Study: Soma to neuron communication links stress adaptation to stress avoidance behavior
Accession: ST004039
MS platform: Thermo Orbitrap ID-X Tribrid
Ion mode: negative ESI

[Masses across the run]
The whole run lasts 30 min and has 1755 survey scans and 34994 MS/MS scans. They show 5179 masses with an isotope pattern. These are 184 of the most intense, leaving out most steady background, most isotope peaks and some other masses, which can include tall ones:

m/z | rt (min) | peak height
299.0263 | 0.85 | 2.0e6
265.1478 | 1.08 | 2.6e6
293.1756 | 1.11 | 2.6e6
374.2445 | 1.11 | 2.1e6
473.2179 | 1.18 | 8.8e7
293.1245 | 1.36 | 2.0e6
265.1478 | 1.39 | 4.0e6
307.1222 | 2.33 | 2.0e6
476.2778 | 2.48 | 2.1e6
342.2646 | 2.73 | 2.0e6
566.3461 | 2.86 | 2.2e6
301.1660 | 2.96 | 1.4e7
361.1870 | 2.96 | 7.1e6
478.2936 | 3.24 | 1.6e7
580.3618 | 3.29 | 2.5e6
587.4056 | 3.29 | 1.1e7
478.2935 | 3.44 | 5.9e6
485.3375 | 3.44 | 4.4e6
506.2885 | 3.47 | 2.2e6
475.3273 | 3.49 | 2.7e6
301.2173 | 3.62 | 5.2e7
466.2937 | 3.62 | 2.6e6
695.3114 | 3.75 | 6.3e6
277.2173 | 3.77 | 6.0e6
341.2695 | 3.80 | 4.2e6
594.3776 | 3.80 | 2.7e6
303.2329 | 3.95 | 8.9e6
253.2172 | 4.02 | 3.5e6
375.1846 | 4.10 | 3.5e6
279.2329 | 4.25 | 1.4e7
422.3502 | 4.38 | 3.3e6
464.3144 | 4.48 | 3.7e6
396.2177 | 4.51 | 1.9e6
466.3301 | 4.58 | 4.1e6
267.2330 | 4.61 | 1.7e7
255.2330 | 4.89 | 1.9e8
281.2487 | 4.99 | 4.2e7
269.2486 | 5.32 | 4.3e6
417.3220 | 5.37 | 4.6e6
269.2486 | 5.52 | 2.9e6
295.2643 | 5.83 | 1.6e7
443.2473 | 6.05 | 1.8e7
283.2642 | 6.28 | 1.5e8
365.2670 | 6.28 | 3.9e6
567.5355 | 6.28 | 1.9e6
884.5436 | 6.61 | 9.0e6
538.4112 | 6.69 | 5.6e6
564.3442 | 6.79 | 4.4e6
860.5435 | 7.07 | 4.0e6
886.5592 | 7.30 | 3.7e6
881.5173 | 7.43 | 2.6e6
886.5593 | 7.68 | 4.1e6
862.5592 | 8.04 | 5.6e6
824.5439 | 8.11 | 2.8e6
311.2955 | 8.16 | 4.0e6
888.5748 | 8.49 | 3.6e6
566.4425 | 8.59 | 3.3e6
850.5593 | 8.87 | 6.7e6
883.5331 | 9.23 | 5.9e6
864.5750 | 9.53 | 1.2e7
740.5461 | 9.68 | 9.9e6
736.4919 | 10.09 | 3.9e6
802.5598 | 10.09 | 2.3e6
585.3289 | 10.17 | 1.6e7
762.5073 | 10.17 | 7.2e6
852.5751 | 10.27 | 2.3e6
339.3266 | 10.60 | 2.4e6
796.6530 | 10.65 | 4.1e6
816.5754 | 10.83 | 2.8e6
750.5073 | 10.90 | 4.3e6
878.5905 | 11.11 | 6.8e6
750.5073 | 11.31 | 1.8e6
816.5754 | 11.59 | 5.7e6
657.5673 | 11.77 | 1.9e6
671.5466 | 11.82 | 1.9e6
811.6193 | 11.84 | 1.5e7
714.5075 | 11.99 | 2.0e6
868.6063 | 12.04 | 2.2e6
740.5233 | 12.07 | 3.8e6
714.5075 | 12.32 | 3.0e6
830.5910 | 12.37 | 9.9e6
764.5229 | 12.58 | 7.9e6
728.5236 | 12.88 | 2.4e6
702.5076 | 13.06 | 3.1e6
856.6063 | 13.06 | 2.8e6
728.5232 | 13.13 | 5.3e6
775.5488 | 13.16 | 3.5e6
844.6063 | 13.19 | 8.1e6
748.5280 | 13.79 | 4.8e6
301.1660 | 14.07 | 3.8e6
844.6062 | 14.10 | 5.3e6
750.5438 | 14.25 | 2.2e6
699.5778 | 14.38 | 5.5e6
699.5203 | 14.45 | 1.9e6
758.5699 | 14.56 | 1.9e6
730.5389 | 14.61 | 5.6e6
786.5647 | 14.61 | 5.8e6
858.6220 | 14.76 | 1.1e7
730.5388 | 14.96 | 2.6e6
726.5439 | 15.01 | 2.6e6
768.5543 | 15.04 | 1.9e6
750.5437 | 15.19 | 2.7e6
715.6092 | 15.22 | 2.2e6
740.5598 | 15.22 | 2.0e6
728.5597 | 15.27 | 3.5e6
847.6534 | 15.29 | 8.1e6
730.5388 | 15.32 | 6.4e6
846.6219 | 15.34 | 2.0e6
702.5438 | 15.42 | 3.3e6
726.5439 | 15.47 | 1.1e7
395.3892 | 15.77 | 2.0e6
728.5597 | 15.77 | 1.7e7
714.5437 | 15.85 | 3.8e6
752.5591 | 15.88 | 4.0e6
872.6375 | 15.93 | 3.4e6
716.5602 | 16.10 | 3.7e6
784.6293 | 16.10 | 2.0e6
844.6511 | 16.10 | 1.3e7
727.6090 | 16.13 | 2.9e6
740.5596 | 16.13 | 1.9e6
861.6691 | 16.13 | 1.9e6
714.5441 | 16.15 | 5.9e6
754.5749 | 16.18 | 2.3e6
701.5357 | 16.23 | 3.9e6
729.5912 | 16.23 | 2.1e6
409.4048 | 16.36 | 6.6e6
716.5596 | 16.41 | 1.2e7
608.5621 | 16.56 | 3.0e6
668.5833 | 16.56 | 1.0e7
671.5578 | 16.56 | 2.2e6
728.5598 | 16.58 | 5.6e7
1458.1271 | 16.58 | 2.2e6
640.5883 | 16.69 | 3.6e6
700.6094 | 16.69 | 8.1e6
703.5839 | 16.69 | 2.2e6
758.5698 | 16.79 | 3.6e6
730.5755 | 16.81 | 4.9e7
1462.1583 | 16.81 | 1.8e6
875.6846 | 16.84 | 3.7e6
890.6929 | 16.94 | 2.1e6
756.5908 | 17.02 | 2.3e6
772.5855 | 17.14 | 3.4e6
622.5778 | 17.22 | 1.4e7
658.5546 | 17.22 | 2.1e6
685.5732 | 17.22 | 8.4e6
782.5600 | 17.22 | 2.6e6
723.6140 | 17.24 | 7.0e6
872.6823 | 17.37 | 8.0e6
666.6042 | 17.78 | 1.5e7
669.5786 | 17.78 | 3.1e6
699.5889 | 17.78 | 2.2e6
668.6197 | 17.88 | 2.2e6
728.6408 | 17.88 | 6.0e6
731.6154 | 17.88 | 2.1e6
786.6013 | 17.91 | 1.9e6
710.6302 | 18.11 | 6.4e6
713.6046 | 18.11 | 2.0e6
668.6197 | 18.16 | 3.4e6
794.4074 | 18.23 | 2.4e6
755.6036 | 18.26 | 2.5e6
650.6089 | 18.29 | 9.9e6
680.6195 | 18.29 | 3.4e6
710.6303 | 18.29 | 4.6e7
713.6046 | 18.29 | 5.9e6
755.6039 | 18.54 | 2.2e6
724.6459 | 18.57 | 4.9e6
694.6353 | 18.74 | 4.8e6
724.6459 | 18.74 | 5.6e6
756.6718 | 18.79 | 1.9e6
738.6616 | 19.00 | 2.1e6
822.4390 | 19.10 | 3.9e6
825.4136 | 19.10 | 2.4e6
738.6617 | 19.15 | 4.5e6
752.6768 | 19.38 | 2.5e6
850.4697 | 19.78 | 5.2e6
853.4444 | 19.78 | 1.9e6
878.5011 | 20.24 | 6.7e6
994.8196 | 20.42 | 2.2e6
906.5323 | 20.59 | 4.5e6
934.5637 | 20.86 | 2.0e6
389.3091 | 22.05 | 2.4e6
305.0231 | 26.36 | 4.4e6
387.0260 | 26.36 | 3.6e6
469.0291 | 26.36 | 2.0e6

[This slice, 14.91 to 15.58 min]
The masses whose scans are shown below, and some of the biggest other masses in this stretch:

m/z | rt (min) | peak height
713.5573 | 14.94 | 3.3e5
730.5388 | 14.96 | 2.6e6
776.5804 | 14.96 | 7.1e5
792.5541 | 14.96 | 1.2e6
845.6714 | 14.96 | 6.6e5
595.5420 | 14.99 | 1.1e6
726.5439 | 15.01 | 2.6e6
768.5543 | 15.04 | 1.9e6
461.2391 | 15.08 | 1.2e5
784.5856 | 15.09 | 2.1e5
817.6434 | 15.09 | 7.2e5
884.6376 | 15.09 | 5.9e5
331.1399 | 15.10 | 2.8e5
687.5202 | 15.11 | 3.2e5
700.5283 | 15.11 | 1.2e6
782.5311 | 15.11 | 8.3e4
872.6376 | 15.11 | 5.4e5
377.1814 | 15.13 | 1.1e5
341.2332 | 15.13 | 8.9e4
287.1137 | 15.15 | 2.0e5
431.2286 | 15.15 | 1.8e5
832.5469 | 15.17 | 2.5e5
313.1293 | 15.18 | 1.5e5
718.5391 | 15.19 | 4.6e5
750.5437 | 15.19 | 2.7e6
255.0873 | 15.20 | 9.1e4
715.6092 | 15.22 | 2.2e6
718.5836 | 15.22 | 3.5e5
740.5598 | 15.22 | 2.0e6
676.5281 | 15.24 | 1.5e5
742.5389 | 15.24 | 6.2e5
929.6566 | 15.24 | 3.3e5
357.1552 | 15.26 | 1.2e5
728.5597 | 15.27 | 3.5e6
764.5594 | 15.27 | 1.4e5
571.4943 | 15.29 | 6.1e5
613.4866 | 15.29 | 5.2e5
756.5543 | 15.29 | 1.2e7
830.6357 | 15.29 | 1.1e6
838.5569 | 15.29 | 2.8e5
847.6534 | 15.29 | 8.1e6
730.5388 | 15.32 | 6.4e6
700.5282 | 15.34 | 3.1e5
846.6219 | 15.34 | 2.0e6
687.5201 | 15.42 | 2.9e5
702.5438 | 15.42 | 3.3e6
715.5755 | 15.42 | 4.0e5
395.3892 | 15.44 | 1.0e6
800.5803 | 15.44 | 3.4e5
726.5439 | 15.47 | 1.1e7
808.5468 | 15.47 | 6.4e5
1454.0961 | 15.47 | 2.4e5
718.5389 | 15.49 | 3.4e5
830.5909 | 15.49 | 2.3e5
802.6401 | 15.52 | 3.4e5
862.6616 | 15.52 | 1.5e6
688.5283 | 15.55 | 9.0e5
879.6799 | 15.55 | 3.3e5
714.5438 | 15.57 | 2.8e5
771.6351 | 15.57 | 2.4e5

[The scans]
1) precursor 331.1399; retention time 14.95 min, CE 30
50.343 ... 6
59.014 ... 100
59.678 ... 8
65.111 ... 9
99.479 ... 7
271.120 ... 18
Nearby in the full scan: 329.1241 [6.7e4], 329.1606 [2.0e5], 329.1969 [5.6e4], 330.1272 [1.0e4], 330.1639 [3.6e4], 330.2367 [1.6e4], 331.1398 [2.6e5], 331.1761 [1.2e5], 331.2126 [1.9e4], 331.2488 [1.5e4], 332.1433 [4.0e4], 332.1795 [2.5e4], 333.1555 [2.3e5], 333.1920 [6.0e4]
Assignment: The ion is C15H23O8-. (p = 0.98)

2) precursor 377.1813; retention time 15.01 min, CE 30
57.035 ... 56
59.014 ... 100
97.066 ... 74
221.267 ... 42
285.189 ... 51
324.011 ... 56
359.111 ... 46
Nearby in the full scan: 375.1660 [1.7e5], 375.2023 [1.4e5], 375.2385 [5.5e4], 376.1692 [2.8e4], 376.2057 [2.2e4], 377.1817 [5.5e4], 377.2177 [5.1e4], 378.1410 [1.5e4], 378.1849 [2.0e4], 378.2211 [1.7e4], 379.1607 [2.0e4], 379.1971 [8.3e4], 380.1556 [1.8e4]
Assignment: Tentative composition C17H29O9-. A better scan would help confirm this. (p = 0.83)

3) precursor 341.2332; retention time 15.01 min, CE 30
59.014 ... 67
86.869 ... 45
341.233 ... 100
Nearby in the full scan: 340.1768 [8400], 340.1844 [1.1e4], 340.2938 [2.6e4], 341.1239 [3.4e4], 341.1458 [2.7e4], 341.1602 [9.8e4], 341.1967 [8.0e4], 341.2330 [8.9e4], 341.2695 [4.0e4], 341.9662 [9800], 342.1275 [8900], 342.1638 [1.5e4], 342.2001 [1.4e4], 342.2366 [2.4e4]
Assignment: Tentative composition C19H33O5-. A better scan would help confirm this. (p = 0.86) The spectrum may be mixed.

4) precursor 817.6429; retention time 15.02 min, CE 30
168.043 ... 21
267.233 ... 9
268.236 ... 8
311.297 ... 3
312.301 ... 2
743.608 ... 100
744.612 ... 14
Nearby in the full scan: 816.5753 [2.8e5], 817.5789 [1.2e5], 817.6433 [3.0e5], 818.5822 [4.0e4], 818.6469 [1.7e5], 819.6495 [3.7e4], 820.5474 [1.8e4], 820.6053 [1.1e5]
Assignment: Assigned ions: 743.608 C42H84N2O6P-, 267.233 C17H31O2-, 168.043 C4H11NO4P-. [M+CH3COO]- of SM 38:1;O2, C43H87N2O6P. (p = 0.97)

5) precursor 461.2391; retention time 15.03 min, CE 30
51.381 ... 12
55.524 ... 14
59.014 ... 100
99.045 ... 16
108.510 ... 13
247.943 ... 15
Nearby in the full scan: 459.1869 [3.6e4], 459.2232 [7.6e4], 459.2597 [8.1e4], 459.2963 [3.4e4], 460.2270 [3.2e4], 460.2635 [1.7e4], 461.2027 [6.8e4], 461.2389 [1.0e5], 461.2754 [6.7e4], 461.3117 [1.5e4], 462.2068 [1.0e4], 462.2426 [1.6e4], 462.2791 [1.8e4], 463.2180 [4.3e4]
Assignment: The ion is C22H37O10-. A better scan would help confirm this. (p = 0.98) The spectrum may be mixed.

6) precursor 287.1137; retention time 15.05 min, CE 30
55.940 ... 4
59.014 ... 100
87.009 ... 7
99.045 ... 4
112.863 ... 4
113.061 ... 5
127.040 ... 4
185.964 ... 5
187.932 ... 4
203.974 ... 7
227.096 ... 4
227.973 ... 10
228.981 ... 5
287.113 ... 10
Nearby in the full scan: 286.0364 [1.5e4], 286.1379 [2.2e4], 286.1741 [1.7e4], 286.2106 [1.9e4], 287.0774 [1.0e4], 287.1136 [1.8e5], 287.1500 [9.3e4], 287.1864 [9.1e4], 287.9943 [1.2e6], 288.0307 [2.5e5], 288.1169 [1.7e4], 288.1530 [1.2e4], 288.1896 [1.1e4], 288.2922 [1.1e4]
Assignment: Tentative composition C13H19O7-. (p = 0.56) The spectrum may be mixed.

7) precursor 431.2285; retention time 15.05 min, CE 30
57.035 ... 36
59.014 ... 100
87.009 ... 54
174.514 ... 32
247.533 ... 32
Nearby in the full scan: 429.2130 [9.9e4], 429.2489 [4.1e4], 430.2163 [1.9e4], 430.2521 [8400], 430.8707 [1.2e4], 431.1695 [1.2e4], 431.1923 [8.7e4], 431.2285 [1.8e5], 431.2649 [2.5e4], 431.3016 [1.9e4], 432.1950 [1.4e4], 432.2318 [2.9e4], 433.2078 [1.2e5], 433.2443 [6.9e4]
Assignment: The ion is C21H35O9-. (p = 0.98)

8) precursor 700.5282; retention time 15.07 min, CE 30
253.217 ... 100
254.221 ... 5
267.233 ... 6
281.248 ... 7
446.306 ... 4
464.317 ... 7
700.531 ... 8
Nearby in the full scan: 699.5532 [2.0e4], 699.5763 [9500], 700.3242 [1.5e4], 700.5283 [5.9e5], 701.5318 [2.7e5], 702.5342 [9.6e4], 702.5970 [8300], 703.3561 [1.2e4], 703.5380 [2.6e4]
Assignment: Assigned ions: 281.248 C18H33O2-, 267.233 C17H31O2-, 253.217 C16H29O2-. Ion C39H75NO7P-, likely [M-H]- of C39H76NO7P; structure open. (p = 1.00) Class: Glycerophospholipids.

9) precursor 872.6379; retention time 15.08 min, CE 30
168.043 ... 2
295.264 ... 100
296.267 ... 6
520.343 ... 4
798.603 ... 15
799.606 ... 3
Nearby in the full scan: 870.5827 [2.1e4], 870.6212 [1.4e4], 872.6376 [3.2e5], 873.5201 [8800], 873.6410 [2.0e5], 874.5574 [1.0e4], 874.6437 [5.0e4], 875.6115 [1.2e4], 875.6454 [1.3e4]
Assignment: Assigned product ions: 798.603 C45H85NO8P-, 295.264 C19H35O2-. PC 19:1_19:1, C46H88NO8P, [M+CH3COO]-; phosphatidylcholine by its class-specific fragments.

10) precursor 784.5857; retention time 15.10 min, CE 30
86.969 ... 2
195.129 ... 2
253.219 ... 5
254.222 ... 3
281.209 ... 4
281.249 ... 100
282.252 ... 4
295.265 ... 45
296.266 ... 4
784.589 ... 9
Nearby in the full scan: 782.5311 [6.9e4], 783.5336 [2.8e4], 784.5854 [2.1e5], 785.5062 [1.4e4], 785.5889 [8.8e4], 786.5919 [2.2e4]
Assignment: Fragments: 295.265 C19H35O2-, 281.249 C18H33O2-. Ion C44H83NO8P-, likely [M-H]- of C44H84NO8P; structure open. (p = 0.97) Class: Glycerophospholipids.

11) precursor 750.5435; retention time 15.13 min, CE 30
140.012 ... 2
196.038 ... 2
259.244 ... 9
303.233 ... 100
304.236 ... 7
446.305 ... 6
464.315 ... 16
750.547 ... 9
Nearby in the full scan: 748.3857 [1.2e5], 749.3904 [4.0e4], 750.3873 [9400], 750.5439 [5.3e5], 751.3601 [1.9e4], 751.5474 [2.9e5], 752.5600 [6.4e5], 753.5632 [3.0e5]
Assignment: The ion is C43H77NO7P-. (p = 1.00) Class: Glycerophospholipids.

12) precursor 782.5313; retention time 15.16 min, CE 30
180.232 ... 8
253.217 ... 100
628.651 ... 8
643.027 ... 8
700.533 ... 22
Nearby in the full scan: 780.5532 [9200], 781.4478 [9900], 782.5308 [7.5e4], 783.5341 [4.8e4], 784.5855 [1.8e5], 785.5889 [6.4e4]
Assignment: Elutes with scan 8, and together they fit one molecule, C39H76NO7P, as [M-H]- there and [M-H+CH3COONa]- here. That would make the ion C41H78NNaO9P-.

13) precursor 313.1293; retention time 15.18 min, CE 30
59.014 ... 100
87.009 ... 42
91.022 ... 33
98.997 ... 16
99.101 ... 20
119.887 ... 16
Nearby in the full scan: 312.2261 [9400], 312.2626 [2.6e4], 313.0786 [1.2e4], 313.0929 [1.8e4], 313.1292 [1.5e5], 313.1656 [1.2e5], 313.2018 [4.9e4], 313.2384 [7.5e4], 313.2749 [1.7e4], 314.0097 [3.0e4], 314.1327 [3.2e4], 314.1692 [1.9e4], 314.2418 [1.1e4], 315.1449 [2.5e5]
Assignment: The ion is C15H21O7-. This ion alone may not settle the call. (p = 0.91)

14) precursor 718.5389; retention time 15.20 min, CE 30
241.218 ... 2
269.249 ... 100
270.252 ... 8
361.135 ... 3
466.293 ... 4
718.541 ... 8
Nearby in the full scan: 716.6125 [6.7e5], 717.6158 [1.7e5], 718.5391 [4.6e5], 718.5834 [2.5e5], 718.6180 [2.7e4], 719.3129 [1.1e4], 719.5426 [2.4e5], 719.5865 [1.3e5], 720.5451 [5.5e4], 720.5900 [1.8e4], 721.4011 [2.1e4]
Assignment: Level 3: PE 17:0_17:0 | C39H78NO8P | [M-H]-.

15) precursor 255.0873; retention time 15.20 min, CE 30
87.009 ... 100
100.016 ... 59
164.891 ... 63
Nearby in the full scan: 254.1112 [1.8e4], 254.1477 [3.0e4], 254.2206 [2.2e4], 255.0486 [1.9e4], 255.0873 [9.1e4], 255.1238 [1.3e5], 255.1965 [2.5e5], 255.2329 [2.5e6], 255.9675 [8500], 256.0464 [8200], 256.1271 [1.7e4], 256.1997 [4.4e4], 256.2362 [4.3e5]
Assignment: The ion is C12H15O6-. (p = 0.96)

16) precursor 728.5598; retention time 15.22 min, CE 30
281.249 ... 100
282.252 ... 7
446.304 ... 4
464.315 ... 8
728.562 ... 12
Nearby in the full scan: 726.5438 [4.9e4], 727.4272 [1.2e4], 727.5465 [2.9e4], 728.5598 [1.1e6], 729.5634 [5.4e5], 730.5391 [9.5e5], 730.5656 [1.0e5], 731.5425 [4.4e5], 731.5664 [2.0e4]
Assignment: Ion C41H79NO7P-, likely [M-H]- of C41H80NO7P; structure open. (p = 0.99)

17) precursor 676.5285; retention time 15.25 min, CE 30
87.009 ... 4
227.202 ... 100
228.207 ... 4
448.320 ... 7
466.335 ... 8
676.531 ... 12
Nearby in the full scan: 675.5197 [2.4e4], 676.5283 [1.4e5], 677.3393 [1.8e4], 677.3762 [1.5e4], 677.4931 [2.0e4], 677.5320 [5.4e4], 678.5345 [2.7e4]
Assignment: [M-H]- of PE O-32:0, C37H76NO7P. (p = 0.95)

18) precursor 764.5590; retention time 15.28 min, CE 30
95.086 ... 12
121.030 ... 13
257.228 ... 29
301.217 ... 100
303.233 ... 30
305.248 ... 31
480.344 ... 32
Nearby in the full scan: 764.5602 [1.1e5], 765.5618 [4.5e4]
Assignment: Tentative composition C44H79NO7P-.

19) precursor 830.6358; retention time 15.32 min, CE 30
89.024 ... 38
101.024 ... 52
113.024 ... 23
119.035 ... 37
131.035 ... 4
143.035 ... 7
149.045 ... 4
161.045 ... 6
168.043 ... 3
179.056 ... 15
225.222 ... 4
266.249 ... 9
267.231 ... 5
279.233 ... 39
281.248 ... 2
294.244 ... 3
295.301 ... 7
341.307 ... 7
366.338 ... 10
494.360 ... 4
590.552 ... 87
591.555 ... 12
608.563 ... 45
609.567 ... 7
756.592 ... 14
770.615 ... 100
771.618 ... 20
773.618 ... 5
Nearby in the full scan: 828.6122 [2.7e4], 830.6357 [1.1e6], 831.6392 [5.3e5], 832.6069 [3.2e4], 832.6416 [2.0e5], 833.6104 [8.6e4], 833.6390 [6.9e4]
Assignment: Peaks explained: 770.615 C44H84NO9-, 608.563 C38H74NO4-, 590.552 C38H72NO3-, 101.024 C4H5O3-. Ion C46H88NO11-, likely [M+CH3COO]- of C44H85NO9; structure open. (p = 0.98) Class: Fatty Acyls.

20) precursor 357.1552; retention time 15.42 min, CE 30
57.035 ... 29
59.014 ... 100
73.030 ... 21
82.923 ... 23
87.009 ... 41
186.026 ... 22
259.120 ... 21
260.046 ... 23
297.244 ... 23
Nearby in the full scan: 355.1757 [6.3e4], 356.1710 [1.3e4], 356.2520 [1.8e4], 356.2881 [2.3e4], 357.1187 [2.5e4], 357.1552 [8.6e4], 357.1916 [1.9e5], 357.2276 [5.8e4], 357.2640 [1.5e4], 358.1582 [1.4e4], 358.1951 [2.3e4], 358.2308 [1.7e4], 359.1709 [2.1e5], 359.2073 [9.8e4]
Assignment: Tentative composition C17H25O8-. (p = 0.62) The spectrum may be mixed.

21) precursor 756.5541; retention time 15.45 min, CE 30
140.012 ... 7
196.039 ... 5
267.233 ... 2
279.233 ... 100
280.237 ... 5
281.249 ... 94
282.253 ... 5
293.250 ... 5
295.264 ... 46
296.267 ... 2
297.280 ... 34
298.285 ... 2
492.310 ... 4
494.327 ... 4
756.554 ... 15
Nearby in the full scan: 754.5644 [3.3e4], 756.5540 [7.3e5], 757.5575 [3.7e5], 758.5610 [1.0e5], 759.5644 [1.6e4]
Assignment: Fragment formulas: 295.264 C19H35O2-, 281.249 C18H33O2-, 279.233 C18H31O2-. Level 3: PE 37:2 | C42H80NO8P | [M-H]-.

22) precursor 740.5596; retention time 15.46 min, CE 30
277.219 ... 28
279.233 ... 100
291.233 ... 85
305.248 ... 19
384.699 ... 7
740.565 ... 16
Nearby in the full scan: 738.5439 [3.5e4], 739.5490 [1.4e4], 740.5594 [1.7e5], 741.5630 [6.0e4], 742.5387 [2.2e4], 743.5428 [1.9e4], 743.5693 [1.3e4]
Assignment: Assigned ions: 305.248 C20H33O2-, 291.233 C19H31O2-, 279.233 C18H31O2-. [M-H]- of PC O-34:3, C42H80NO7P. (p = 0.95)

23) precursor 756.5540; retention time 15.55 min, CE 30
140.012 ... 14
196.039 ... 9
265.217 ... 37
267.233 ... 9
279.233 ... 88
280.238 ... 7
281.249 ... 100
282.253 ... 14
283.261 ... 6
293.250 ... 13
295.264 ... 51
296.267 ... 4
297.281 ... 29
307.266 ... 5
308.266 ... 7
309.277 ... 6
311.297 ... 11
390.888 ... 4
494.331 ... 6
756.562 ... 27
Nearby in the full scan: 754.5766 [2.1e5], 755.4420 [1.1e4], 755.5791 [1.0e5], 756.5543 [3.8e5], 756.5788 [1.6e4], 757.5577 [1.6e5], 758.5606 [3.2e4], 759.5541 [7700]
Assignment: [M-H]- of PE 37:2, C42H80NO8P (rule-based lipid annotation).

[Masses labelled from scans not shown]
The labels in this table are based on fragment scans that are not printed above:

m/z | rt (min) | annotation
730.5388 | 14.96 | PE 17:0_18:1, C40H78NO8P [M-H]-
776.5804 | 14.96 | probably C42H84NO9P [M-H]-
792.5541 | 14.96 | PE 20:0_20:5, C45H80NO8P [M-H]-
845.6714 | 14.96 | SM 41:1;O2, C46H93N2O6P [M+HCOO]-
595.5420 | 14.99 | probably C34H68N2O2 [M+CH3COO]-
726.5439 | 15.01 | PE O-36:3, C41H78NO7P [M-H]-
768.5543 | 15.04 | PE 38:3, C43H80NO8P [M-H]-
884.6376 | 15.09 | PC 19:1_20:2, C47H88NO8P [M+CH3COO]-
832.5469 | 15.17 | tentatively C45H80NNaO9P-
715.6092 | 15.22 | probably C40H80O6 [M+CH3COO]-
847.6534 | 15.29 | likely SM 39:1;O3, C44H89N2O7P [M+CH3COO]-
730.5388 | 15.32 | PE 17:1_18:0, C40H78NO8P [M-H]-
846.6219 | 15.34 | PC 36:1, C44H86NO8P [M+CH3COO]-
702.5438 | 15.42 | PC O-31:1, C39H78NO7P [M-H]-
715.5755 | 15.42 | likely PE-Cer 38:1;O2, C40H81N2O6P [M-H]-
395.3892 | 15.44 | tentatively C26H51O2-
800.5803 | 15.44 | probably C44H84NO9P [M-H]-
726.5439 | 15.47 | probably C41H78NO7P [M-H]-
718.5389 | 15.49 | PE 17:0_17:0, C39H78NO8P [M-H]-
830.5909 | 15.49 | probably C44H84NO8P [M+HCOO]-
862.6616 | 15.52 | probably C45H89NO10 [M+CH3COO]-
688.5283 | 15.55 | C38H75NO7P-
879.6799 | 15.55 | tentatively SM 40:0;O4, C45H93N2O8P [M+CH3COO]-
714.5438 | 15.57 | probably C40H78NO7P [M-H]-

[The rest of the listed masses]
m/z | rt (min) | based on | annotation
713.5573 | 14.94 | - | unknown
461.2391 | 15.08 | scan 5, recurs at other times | probably C22H37O10- (the spectrum may be mixed) (perhaps background, or a peak's tail)
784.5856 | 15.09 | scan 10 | probably C44H84NO8P [M-H]-
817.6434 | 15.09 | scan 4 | SM 38:1;O2, C43H87N2O6P [M+CH3COO]-
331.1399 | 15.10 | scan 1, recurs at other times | C15H23O8- (perhaps background, or a peak's tail)
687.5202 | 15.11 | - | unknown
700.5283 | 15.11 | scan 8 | probably C39H76NO7P [M-H]-
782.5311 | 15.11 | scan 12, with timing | probably [M-H+CH3COONa]- of the molecule that gives 700.5283 (C39H76NO7P)
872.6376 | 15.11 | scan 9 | PC 19:1_19:1, C46H88NO8P [M+CH3COO]-
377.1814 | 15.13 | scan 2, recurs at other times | tentatively C17H29O9- (perhaps background, or a peak's tail)
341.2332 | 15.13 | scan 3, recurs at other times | tentatively C19H33O5- (the spectrum may be mixed) (perhaps background, or a peak's tail)
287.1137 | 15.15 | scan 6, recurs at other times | tentatively C13H19O7- (the spectrum may be mixed) (perhaps background, or a peak's tail)
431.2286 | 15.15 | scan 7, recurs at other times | C21H35O9- (perhaps background, or a peak's tail)
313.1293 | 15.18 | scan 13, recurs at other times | probably C15H21O7- (perhaps background, or a peak's tail)
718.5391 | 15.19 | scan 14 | PE 17:0_17:0, C39H78NO8P [M-H]-
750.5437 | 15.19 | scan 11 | C43H77NO7P-
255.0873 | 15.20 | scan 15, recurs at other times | C12H15O6- (perhaps background, or a peak's tail)
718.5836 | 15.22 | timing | probably [M+NO3]- of the molecule that gives 715.6092 (C40H80O6)
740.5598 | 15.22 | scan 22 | PC O-34:3, C42H80NO7P [M-H]-
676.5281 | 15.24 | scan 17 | PE O-32:0, C37H76NO7P [M-H]-
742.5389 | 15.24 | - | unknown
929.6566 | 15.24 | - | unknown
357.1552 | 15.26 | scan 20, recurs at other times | tentatively C17H25O8- (the spectrum may be mixed) (perhaps background, or a peak's tail)
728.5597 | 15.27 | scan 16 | probably C41H80NO7P [M-H]-
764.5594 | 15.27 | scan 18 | tentatively C44H79NO7P-
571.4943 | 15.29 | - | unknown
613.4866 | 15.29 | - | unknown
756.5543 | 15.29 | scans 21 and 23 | PE 37:2, C42H80NO8P [M-H]-
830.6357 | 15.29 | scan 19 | probably C44H85NO9 [M+CH3COO]-
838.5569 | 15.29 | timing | probably [M-H+CH3COONa]- of the molecule that gives 756.5543 (PE 37:2)
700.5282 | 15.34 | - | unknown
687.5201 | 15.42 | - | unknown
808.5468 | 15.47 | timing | probably [M-H+CH3COONa]- of the molecule that gives 726.5439 (C41H78NO7P)
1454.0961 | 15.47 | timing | probably [2M-H]- of the molecule that gives 726.5439 (C41H78NO7P)
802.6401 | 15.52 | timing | probably [M-H]- of the molecule that gives 862.6616 (C45H89NO10)
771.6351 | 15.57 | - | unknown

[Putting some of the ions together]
- At 15.11 min, 2 masses probably come from one molecule, C39H76NO7P: 700.5283 [M-H]- and 782.5311 [M-H+CH3COONa]-.
- At 15.22 min, 2 masses probably come from one molecule, C40H80O6: 715.6092 [M+CH3COO]- and 718.5836 [M+NO3]-.
- At 15.29 min, 2 masses probably come from one molecule, PE 37:2 (C42H80NO8P): 756.5543 [M-H]- and 838.5569 [M-H+CH3COONa]-.
- At 15.47 min, 3 masses probably come from one molecule, C41H78NO7P: 726.5439 [M-H]-, 808.5468 [M-H+CH3COONa]- and 1454.0961 [2M-H]-.
- At 15.52 min, 2 masses probably come from one molecule, C45H89NO10: 862.6616 [M+CH3COO]- and 802.6401 [M-H]-.